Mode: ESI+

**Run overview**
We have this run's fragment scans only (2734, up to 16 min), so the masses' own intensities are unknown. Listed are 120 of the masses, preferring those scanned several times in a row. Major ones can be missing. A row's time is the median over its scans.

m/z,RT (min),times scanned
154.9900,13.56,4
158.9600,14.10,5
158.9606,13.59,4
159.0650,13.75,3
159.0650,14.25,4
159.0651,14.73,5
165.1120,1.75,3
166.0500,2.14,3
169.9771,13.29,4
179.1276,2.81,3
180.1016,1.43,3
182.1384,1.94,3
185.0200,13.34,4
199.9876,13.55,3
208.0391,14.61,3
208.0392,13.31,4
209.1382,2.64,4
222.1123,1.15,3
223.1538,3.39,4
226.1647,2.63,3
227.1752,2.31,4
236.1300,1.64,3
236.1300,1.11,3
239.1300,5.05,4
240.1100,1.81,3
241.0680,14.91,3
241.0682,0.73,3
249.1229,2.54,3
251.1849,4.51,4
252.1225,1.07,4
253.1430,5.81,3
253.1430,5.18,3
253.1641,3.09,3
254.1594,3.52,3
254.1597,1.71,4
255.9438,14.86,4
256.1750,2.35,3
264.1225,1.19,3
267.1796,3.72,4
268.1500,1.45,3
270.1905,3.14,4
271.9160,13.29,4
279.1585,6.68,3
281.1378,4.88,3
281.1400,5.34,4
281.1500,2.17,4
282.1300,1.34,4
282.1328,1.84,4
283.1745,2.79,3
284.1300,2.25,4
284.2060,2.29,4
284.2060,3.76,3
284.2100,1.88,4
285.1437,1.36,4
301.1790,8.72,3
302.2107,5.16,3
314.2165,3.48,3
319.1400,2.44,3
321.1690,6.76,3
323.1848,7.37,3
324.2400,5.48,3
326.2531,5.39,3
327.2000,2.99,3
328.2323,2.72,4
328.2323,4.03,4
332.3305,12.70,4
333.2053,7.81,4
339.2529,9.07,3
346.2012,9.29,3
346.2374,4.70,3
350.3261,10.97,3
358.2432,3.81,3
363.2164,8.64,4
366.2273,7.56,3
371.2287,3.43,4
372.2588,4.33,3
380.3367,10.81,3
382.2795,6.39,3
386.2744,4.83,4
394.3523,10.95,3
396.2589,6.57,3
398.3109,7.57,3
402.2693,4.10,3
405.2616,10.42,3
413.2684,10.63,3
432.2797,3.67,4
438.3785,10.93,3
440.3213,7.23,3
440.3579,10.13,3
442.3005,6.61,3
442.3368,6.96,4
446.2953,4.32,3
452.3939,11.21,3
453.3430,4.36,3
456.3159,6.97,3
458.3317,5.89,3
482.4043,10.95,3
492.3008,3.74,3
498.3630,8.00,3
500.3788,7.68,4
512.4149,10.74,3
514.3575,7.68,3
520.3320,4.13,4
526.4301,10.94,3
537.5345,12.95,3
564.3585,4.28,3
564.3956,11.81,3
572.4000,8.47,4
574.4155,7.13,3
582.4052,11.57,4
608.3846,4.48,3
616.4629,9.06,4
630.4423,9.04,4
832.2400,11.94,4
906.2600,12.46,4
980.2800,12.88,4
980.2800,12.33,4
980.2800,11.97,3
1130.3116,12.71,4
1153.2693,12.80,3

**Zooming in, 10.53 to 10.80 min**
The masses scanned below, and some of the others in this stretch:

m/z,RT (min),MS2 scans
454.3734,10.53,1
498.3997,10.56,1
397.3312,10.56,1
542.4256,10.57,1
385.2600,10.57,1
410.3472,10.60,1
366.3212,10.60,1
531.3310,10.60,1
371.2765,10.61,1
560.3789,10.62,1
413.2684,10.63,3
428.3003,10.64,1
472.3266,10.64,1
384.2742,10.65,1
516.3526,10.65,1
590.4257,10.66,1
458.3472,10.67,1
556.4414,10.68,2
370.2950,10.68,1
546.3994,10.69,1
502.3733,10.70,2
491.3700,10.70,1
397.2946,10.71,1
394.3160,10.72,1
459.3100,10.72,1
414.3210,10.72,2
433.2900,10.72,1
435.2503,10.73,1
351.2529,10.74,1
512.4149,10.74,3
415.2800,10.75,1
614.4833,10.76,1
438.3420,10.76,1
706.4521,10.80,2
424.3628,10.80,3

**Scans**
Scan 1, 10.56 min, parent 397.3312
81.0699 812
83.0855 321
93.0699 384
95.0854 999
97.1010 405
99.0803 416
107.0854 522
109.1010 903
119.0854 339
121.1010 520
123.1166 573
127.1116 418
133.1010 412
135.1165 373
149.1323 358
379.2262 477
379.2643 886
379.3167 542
Likely formula C24H44O4 ([M+H]+, ion C24H45O4+).
Fragment ions: m/z 149.1323 C11H17+; m/z 135.1165 C10H15+; m/z 127.1116 C8H15O+; m/z 123.1166 C9H15+; m/z 119.0854 C9H11+; m/z 109.1010 C8H13+; m/z 107.0854 C8H11+; m/z 99.0803 C6H11O+; m/z 97.1010 C7H13+; m/z 95.0854 C7H11+; m/z 93.0699 C7H9+; m/z 83.0855 C6H11+; m/z 81.0699 C6H9+

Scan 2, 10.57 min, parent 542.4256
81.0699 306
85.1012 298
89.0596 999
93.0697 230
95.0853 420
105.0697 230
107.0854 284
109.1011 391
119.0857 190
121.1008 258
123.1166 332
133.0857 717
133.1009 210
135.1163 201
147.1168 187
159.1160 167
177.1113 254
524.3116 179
Likely formula C27H56O9 ([M+NH4]+, ion C27H60NO9+). A better scan would help confirm this.
Possible structures for C27H56O9 [M+NH4]+ (probability): CCCCCCCCCCCOCCOCCOCCOCCOCCOCCOCCOCCO (0.46); none of these (0.54)
Fragment ions: m/z 177.1113 C8H17O4+; m/z 135.1163 C10H15+; m/z 123.1166 C9H15+; m/z 119.0857 C9H11+; m/z 109.1011 C8H13+; m/z 107.0854 C8H11+; m/z 105.0697 C8H9+; m/z 95.0853 C7H11+; m/z 93.0697 C7H9+; m/z 89.0596 C4H9O2+; m/z 85.1012 C6H13+; m/z 81.0699 C6H9+

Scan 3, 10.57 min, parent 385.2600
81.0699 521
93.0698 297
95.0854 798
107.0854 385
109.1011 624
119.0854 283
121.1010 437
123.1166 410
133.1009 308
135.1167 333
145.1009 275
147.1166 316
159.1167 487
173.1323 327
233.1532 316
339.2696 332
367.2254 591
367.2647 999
Best ion formula, uncertain: C21H37O6+. Another ion of the same compound would help confirm this.
Fragment ions: m/z 173.1323 C13H17+; m/z 135.1167 C10H15+; m/z 123.1166 C9H15+; m/z 119.0854 C9H11+; m/z 109.1011 C8H13+; m/z 107.0854 C8H11+; m/z 95.0854 C7H11+; m/z 93.0698 C7H9+; m/z 81.0699 C6H9+

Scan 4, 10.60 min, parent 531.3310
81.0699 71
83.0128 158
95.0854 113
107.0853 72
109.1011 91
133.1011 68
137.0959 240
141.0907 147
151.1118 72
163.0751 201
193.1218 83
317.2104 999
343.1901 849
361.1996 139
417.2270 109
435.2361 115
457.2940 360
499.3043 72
Composition C31H47O7+; not identified further.
Fragment ions: m/z 499.3043 C30H43O6+ (loss of CH4O); m/z 457.2940 C28H41O5+ (loss of C3H6O2); m/z 435.2361 C24H35O7+ (loss of C7H12); m/z 417.2270 C24H33O6+; m/z 361.1996 C21H29O5+; m/z 343.1901 C21H27O4+; m/z 317.2104 C20H29O3+; m/z 193.1218 C12H17O2+; m/z 163.0751 C10H11O2+; m/z 151.1118 C10H15O+; m/z 141.0907 C8H13O2+; m/z 137.0959 C9H13O+; m/z 109.1011 C8H13+; m/z 107.0853 C8H11+; m/z 95.0854 C7H11+; m/z 83.0128 C4H3O2+; m/z 81.0699 C6H9+

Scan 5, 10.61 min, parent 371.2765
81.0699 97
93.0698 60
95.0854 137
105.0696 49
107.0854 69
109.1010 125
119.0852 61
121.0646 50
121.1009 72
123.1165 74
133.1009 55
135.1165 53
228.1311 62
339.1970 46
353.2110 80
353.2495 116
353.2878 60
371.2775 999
Likely formula C19H40O5 ([M+Na]+, ion C19H40NaO5+). Likely class: Organooxygen compounds. Another ion of the same compound would help confirm this.
Fragment ions: m/z 371.2775 precursor; m/z 135.1165 C10H15+; m/z 123.1165 C9H15+; m/z 121.0646 C8H9O+; m/z 119.0852 C9H11+; m/z 109.1010 C8H13+; m/z 107.0854 C8H11+; m/z 105.0696 C8H9+; m/z 95.0854 C7H11+; m/z 93.0698 C7H9+; m/z 81.0699 C6H9+

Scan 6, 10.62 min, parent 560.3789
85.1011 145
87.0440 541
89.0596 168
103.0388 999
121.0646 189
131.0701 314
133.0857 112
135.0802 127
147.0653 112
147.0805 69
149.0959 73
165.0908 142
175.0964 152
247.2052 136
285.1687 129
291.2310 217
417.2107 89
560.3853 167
Tentatively CCCCCCCCCc1ccc(OCCOCCOCCOCCOCCOCCOCC(=O)O)cc1 or a related isomer (C29H50O9, [M+NH4]+).
Possible structures for C29H50O9 [M+NH4]+ (probability): CCCCCCCCCc1ccc(OCCOCCOCCOCCOCCOCCOCC(=O)O)cc1 (0.36); CCC(C)CCC(CC)c1ccc(OCCOCCOCCOCCOCCOCCOCC(=O)O)cc1 (0.08); none of these (0.56)
Fragment ions: m/z 417.2107 C20H33O9+; m/z 291.2310 C19H31O2+; m/z 285.1687 C15H25O5+; m/z 247.2052 C17H27O+; m/z 175.0964 C8H15O4+; m/z 165.0908 C10H13O2+; m/z 149.0959 C10H13O+; m/z 147.0805 C10H11O+; m/z 147.0653 C6H11O4+; m/z 135.0802 C9H11O+; m/z 131.0701 C6H11O3+; m/z 121.0646 C8H9O+; m/z 103.0388 C4H7O3+; m/z 89.0596 C4H9O2+; m/z 87.0440 C4H7O2+; m/z 85.1011 C6H13+

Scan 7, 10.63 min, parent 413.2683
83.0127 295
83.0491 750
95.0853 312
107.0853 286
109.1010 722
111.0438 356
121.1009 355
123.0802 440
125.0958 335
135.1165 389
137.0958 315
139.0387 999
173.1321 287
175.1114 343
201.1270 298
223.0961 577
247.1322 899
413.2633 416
Composition C26H37O4+; not identified further. Likely class: Prenol lipids.
Fragment ions: m/z 413.2633 precursor; m/z 247.1322 C15H19O3+; m/z 223.0961 C12H15O4+; m/z 201.1270 C14H17O+; m/z 175.1114 C12H15O+; m/z 173.1321 C13H17+; m/z 139.0387 C7H7O3+; m/z 137.0958 C9H13O+; m/z 135.1165 C10H15+; m/z 125.0958 C8H13O+; m/z 123.0802 C8H11O+; m/z 111.0438 C6H7O2+; m/z 109.1010 C8H13+; m/z 107.0853 C8H11+; m/z 95.0853 C7H11+; m/z 83.0491 C5H7O+; m/z 83.0127 C4H3O2+

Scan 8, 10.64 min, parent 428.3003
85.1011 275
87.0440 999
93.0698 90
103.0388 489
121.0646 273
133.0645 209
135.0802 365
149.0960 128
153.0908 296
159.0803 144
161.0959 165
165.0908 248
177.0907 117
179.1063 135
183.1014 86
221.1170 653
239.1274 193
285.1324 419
Tentatively 2-[2-[2-[2-(4-nonylphenoxy)ethoxy]ethoxy]ethoxy]acetic acid, CCCCCCCCCc1ccc(OCCOCCOCCOCC(=O)O)cc1 or a related isomer (C23H38O6, [M+NH4]+).
Possible structures for C23H38O6 [M+NH4]+ (probability): 2-[2-[2-[2-(4-nonylphenoxy)ethoxy]ethoxy]ethoxy]acetic acid, CCCCCCCCCc1ccc(OCCOCCOCCOCC(=O)O)cc1 (0.13); CCC(C)CCC(CC)c1ccc(OCCOCCOCCOCC(=O)O)cc1 (0.04); none of these (0.83)
Fragment ions: m/z 285.1324 C14H21O6+; m/z 239.1274 C13H19O4+; m/z 221.1170 C13H17O3+; m/z 183.1014 C10H15O3+; m/z 179.1063 C11H15O2+; m/z 177.0907 C11H13O2+; m/z 165.0908 C10H13O2+; m/z 161.0959 C11H13O+; m/z 159.0803 C11H11O+; m/z 153.0908 C9H13O2+; m/z 149.0960 C10H13O+; m/z 135.0802 C9H11O+; m/z 133.0645 C9H9O+; m/z 121.0646 C8H9O+; m/z 103.0388 C4H7O3+; m/z 93.0698 C7H9+; m/z 87.0440 C4H7O2+; m/z 85.1011 C6H13+

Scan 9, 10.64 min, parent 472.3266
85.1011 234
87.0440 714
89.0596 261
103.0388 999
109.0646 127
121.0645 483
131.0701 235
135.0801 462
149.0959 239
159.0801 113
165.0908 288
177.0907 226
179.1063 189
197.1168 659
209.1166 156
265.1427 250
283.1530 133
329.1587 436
Tentatively CCCCCCCCCc1ccc(OCCOCCOCCOCCOCC(=O)O)cc1 or a related isomer (C25H42O7, [M+NH4]+).
Possible structures for C25H42O7 [M+NH4]+ (probability): CCCCCCCCCc1ccc(OCCOCCOCCOCCOCC(=O)O)cc1 (0.21); CCC(C)CCC(CC)c1ccc(OCCOCCOCCOCCOCC(=O)O)cc1 (0.09); CCCCCCC(C)(C)c1ccc(OCCOCCOCCOCCOCC(=O)O)cc1 (in silico) (0.05); none of these (0.65)
Fragment ions: m/z 329.1587 C16H25O7+; m/z 283.1530 C15H23O5+; m/z 209.1166 C12H17O3+; m/z 197.1168 C11H17O3+; m/z 179.1063 C11H15O2+; m/z 177.0907 C11H13O2+; m/z 165.0908 C10H13O2+; m/z 159.0801 C11H11O+; m/z 149.0959 C10H13O+; m/z 135.0801 C9H11O+; m/z 131.0701 C6H11O3+; m/z 121.0645 C8H9O+; m/z 109.0646 C7H9O+; m/z 103.0388 C4H7O3+; m/z 87.0440 C4H7O2+; m/z 85.1011 C6H13+

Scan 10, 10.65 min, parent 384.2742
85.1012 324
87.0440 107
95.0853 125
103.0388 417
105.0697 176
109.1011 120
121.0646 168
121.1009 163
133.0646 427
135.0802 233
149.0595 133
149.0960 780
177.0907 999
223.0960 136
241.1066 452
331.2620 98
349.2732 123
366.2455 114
Likely formula C21H34O5 ([M+NH4]+, ion C21H38NO5+).
Fragment ions: m/z 241.1066 C12H17O5+; m/z 177.0907 C11H13O2+; m/z 149.0960 C10H13O+; m/z 149.0595 C9H9O2+; m/z 135.0802 C9H11O+; m/z 133.0646 C9H9O+; m/z 121.0646 C8H9O+; m/z 109.1011 C8H13+; m/z 105.0697 C8H9+; m/z 103.0388 C4H7O3+; m/z 95.0853 C7H11+; m/z 87.0440 C4H7O2+; m/z 85.1012 C6H13+

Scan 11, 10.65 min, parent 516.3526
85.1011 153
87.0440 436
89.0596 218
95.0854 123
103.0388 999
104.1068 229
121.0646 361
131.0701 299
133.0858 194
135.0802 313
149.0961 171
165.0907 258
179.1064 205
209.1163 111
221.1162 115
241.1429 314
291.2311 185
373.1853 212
Composition C27H50NO8+; not identified further.
Fragment ions: m/z 373.1853 C18H29O8+; m/z 291.2311 C19H31O2+; m/z 241.1429 C13H21O4+; m/z 221.1162 C13H17O3+; m/z 209.1163 C12H17O3+; m/z 179.1064 C11H15O2+; m/z 165.0907 C10H13O2+; m/z 149.0961 C10H13O+; m/z 135.0802 C9H11O+; m/z 131.0701 C6H11O3+; m/z 121.0646 C8H9O+; m/z 103.0388 C4H7O3+; m/z 95.0854 C7H11+; m/z 87.0440 C4H7O2+; m/z 85.1011 C6H13+

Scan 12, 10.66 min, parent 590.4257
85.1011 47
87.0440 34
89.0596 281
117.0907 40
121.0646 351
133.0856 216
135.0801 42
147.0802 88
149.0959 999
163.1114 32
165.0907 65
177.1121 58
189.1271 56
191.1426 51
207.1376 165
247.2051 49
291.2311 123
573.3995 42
Likely formula C31H56O9 ([M+NH4]+, ion C31H60NO9+).
Possible structures for C31H56O9 [M+NH4]+ (probability): CCCCCCCCCc1ccc(OCCOCCOCCOCCOCCOCCOCCOCCO)cc1 (0.27); CCCCCCCCCc1ccccc1OCCOCCOCCOCCOCCOCCOCCOCCO (0.05); CCCCCCC(C)(C)c1ccc(OCCOCCOCCOCCOCCOCCOCCOCCO)cc1 (0.04); none of these (0.64)
Fragment ions: m/z 573.3995 C31H57O9+ (loss of NH3); m/z 291.2311 C19H31O2+; m/z 247.2051 C17H27O+; m/z 207.1376 C13H19O2+; m/z 191.1426 C13H19O+; m/z 189.1271 C13H17O+; m/z 165.0907 C10H13O2+; m/z 149.0959 C10H13O+; m/z 147.0802 C10H11O+; m/z 135.0801 C9H11O+; m/z 121.0646 C8H9O+; m/z 117.0907 C6H13O2+; m/z 85.1011 C6H13+

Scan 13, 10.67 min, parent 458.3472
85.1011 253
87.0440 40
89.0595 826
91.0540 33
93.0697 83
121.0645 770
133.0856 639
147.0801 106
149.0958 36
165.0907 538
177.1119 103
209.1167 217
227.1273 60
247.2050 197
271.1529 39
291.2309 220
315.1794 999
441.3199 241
Likely formula C25H44O6 ([M+NH4]+, ion C25H48NO6+).
Possible structures for C25H44O6 [M+NH4]+ (probability): CCCCCCC(C)(C)c1ccc(OCCOCCOCCOCCOCCO)cc1 (0.28); CCCCCCCCCc1ccc(OCCOCCOCCOCCOCCO)cc1 (0.14); none of these (0.58)
Fragment ions: m/z 441.3199 C25H45O6+ (loss of NH3); m/z 315.1794 C16H27O6+; m/z 247.2050 C17H27O+; m/z 227.1273 C12H19O4+; m/z 209.1167 C12H17O3+; m/z 165.0907 C10H13O2+; m/z 147.0801 C10H11O+; m/z 121.0645 C8H9O+; m/z 93.0697 C7H9+; m/z 87.0440 C4H7O2+; m/z 85.1011 C6H13+

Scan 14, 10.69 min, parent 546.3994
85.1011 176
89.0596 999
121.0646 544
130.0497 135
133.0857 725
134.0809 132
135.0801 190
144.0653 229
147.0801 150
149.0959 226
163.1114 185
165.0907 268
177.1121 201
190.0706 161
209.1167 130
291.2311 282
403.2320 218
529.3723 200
Composition C29H56NO8+; not identified further.
Fragment ions: m/z 529.3723 C29H53O8+ (loss of NH3); m/z 403.2320 C20H35O8+; m/z 291.2311 C19H31O2+; m/z 209.1167 C12H17O3+; m/z 190.0706 C7H12NO5+; m/z 165.0907 C10H13O2+; m/z 163.1114 C11H15O+; m/z 149.0959 C10H13O+; m/z 147.0801 C10H11O+; m/z 135.0801 C9H11O+; m/z 121.0646 C8H9O+; m/z 85.1011 C6H13+

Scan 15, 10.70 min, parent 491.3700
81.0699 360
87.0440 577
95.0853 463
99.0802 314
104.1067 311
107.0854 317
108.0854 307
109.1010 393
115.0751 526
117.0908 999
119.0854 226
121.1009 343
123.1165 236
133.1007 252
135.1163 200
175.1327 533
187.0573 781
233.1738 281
Low-mass fragments fit 135.1163 C10H15+, 123.1165 C9H15+, 119.0854 C9H11+, 117.0908 C6H13O2+, 115.0751 C6H11O2+, 109.1010 C8H13+, 107.0854 C8H11+, 104.1067 C5H14NO+, 99.0802 C6H11O+, 95.0853 C7H11+, 87.0440 C4H7O2+, 81.0699 C6H9+. Commonly read as 104.1067 (choline), though other structures fit. No confident formula. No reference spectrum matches.

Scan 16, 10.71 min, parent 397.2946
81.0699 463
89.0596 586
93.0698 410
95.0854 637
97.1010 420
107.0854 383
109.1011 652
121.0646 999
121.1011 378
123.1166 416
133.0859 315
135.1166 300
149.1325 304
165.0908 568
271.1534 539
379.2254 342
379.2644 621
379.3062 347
Likely formula C23H40O5 ([M+H]+, ion C23H41O5+).
Fragment ions: m/z 271.1534 C14H23O5+; m/z 165.0908 C10H13O2+; m/z 149.1325 C11H17+; m/z 135.1166 C10H15+; m/z 123.1166 C9H15+; m/z 121.0646 C8H9O+; m/z 109.1011 C8H13+; m/z 107.0854 C8H11+; m/z 97.1010 C7H13+; m/z 95.0854 C7H11+; m/z 93.0698 C7H9+; m/z 81.0699 C6H9+

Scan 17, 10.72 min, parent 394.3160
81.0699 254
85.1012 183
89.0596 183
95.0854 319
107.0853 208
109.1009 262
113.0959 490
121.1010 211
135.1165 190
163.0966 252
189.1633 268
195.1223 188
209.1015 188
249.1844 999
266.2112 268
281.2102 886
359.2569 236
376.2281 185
Likely formula C20H40O6 ([M+NH4]+, ion C20H44NO6+).
Fragment ions: m/z 281.2102 C17H29O3+; m/z 209.1015 C8H17O6+; m/z 195.1223 C8H19O5+; m/z 189.1633 C14H21+; m/z 163.0966 C7H15O4+; m/z 135.1165 C10H15+; m/z 113.0959 C7H13O+; m/z 109.1009 C8H13+; m/z 107.0853 C8H11+; m/z 95.0854 C7H11+; m/z 89.0596 C4H9O2+; m/z 85.1012 C6H13+; m/z 81.0699 C6H9+

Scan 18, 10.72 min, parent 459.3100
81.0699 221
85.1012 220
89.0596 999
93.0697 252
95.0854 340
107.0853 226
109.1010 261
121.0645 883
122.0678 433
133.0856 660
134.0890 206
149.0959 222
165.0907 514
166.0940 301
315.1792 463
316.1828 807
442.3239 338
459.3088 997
Composition C28H43O5+; not identified further.
Fragment ions: m/z 459.3088 precursor; m/z 165.0907 C10H13O2+; m/z 149.0959 C10H13O+; m/z 121.0645 C8H9O+; m/z 109.1010 C8H13+; m/z 107.0853 C8H11+; m/z 95.0854 C7H11+; m/z 93.0697 C7H9+; m/z 85.1012 C6H13+; m/z 81.0699 C6H9+

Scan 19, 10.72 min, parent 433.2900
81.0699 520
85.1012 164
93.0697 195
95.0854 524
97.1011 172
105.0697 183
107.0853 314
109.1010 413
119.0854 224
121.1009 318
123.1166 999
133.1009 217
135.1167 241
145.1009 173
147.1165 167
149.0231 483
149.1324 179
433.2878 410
Ranked ion formulas (unconfirmed): C21H41N2O7+ 0.89. If right, neutral C21H40N2O7, [M+H]+. Under C21H41N2O7+: fragments: 149.1324 C11H17+, 149.0231 C8H5O3+, 135.1167 C10H15+, 123.1166 C9H15+, 119.0854 C9H11+, 109.1010 C8H13+, 107.0853 C8H11+, 105.0697 C8H9+, 97.1011 C7H13+, 95.0854 C7H11+, 93.0697 C7H9+, 85.1012 C6H13+, 81.0699 C6H9+. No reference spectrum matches. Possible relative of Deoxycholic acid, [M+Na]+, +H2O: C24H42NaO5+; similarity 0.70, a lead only.

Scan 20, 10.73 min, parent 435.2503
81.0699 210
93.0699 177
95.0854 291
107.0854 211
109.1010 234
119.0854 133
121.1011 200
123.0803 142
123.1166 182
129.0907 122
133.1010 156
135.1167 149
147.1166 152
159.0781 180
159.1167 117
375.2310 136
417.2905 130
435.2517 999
Appears at about the same time as scan 16, and the two masses fit one molecule, C23H40O5, as [M+H]+ there and [M+K]+ here. From this scan alone: Composition C26H36NaO4+; not identified further. Another ion of the same compound would help confirm this.
Fragment ions: m/z 435.2517 precursor; m/z 375.2310 C26H31O2+; m/z 159.0781 C9H12NaO+; m/z 135.1167 C10H15+; m/z 129.0907 C7H13O2+; m/z 123.1166 C9H15+; m/z 123.0803 C8H11O+; m/z 119.0854 C9H11+; m/z 109.1010 C8H13+; m/z 107.0854 C8H11+; m/z 95.0854 C7H11+; m/z 93.0699 C7H9+; m/z 81.0699 C6H9+

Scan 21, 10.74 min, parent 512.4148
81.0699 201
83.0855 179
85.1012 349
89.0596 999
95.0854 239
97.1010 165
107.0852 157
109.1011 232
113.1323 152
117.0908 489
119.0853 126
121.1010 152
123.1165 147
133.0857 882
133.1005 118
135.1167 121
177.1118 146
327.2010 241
Likely formula C26H54O8 ([M+NH4]+, ion C26H58NO8+). Likely class: Organooxygen compounds. A better scan would help confirm this.
Possible structures for C26H54O8 [M+NH4]+ (probability): Dodecylheptaglycol, CCCCCCCCCCCCOCCOCCOCCOCCOCCOCCOCCO (0.18); none of these (0.82)
Fragment ions: m/z 327.2010 C14H31O8+; m/z 177.1118 C8H17O4+; m/z 135.1167 C10H15+; m/z 123.1165 C9H15+; m/z 119.0853 C9H11+; m/z 117.0908 C6H13O2+; m/z 113.1323 C8H17+; m/z 109.1011 C8H13+; m/z 107.0852 C8H11+; m/z 97.1010 C7H13+; m/z 95.0854 C7H11+; m/z 89.0596 C4H9O2+; m/z 85.1012 C6H13+; m/z 83.0855 C6H11+; m/z 81.0699 C6H9+

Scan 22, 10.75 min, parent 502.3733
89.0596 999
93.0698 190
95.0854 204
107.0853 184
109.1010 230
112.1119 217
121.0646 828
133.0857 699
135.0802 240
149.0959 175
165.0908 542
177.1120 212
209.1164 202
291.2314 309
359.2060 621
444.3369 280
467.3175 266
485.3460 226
Composition C27H52NO7+; not identified further.
Fragment ions: m/z 485.3460 C27H49O7+ (loss of NH3); m/z 359.2060 C18H31O7+; m/z 209.1164 C12H17O3+; m/z 165.0908 C10H13O2+; m/z 149.0959 C10H13O+; m/z 135.0802 C9H11O+; m/z 121.0646 C8H9O+; m/z 109.1010 C8H13+; m/z 107.0853 C8H11+; m/z 95.0854 C7H11+; m/z 93.0698 C7H9+

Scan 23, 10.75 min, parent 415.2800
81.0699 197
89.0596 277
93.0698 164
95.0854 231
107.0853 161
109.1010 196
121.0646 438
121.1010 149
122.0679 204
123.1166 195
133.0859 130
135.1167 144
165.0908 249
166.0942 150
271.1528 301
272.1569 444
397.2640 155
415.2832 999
Low-mass fragments fit 135.1167 C10H15+, 123.1166 C9H15+, 121.0646 C8H9O+, 109.1010 C8H13+, 107.0853 C8H11+, 95.0854 C7H11+, 93.0698 C7H9+, 89.0596 C4H9O2+, 81.0699 C6H9+. Commonly read as 89.0596 (polyethylene glycol unit), though other structures fit. No confident formula. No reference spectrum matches.

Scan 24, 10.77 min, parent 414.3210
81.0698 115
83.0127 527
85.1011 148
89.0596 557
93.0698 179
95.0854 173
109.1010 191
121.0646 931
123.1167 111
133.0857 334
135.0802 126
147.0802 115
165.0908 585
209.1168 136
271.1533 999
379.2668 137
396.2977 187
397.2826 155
Comes out with scan 16, and together they fit one molecule, C23H40O5, as [M+H]+ there and [M+NH4]+ here. The ion is then C23H44NO5+.
Fragment ions: m/z 271.1533 C14H23O5+; m/z 209.1168 C12H17O3+; m/z 165.0908 C10H13O2+; m/z 147.0802 C10H11O+; m/z 135.0802 C9H11O+; m/z 123.1167 C9H15+; m/z 121.0646 C8H9O+; m/z 109.1010 C8H13+; m/z 95.0854 C7H11+; m/z 93.0698 C7H9+; m/z 85.1011 C6H13+; m/z 83.0127 C4H3O2+; m/z 81.0698 C6H9+

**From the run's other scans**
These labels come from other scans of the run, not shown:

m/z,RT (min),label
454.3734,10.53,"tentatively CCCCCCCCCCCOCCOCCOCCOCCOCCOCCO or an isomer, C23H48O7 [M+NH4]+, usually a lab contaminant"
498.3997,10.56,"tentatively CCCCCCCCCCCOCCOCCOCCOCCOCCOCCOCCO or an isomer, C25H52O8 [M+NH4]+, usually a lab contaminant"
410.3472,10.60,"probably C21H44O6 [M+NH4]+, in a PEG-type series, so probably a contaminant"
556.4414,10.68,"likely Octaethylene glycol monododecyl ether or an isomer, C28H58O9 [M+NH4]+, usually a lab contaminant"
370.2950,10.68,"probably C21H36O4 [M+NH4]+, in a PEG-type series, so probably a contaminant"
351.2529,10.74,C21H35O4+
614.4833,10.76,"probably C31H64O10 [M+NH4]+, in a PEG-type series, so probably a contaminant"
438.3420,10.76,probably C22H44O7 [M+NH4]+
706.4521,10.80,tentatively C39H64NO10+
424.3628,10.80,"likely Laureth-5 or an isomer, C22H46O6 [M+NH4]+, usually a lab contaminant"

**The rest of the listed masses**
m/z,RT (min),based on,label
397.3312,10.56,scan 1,probably C24H44O4 [M+H]+
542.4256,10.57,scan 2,"probably C27H56O9 [M+NH4]+, in a PEG-type series, so probably a contaminant"
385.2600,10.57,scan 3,tentatively C21H37O6+
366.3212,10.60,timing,probably [M+NH4]+ of the molecule that gives 371.2765 (C19H40O5)
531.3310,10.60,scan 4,C31H47O7+
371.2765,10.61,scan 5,probably C19H40O5 [M+Na]+
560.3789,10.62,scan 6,"tentatively CCCCCCCCCc1ccc(OCCOCCOCCOCCOCCOCCOCC(=O)O)cc1 or an isomer, C29H50O9 [M+NH4]+, usually a lab contaminant"
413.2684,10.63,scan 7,C26H37O4+
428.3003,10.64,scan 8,"tentatively 2-[2-[2-[2-(4-nonylphenoxy)ethoxy]ethoxy]ethoxy]acetic acid or an isomer, C23H38O6 [M+NH4]+, usually a lab contaminant"
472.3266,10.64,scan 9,"tentatively CCCCCCCCCc1ccc(OCCOCCOCCOCCOCC(=O)O)cc1 or an isomer, C25H42O7 [M+NH4]+, usually a lab contaminant"
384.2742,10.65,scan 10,"probably C21H34O5 [M+NH4]+, in a PEG-type series, so probably a contaminant"
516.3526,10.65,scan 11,"C27H50NO8+, in a PEG-type series, so probably a contaminant"
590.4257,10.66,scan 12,"probably C31H56O9 [M+NH4]+, in a PEG-type series, so probably a contaminant"
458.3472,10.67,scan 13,"probably C25H44O6 [M+NH4]+, in a PEG-type series, so probably a contaminant"
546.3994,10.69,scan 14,"C29H56NO8+, in a PEG-type series, so probably a contaminant"
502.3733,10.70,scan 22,"C27H52NO7+, in a PEG-type series, so probably a contaminant"
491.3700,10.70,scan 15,no label
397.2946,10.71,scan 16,probably C23H40O5 [M+H]+
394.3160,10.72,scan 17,probably C20H40O6 [M+NH4]+
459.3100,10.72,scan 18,C28H43O5+
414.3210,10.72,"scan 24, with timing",probably [M+NH4]+ of the molecule that gives 397.2946 (C23H40O5)
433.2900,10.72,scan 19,no label
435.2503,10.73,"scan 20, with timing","probably C26H36NaO4+, though it may just be [M+K]+ of the molecule that gives 397.2946 (C23H40O5)"
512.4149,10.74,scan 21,"probably C26H54O8 [M+NH4]+, in a PEG-type series, so probably a contaminant"
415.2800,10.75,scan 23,no label

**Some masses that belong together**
- At 10.61 min, 2 masses probably come from one molecule, C19H40O5: 371.2765 [M+Na]+ and 366.3212 [M+NH4]+.
- At 10.71 min, 2 masses probably come from one molecule, C23H40O5: 397.2946 [M+H]+ and 414.3210 [M+NH4]+.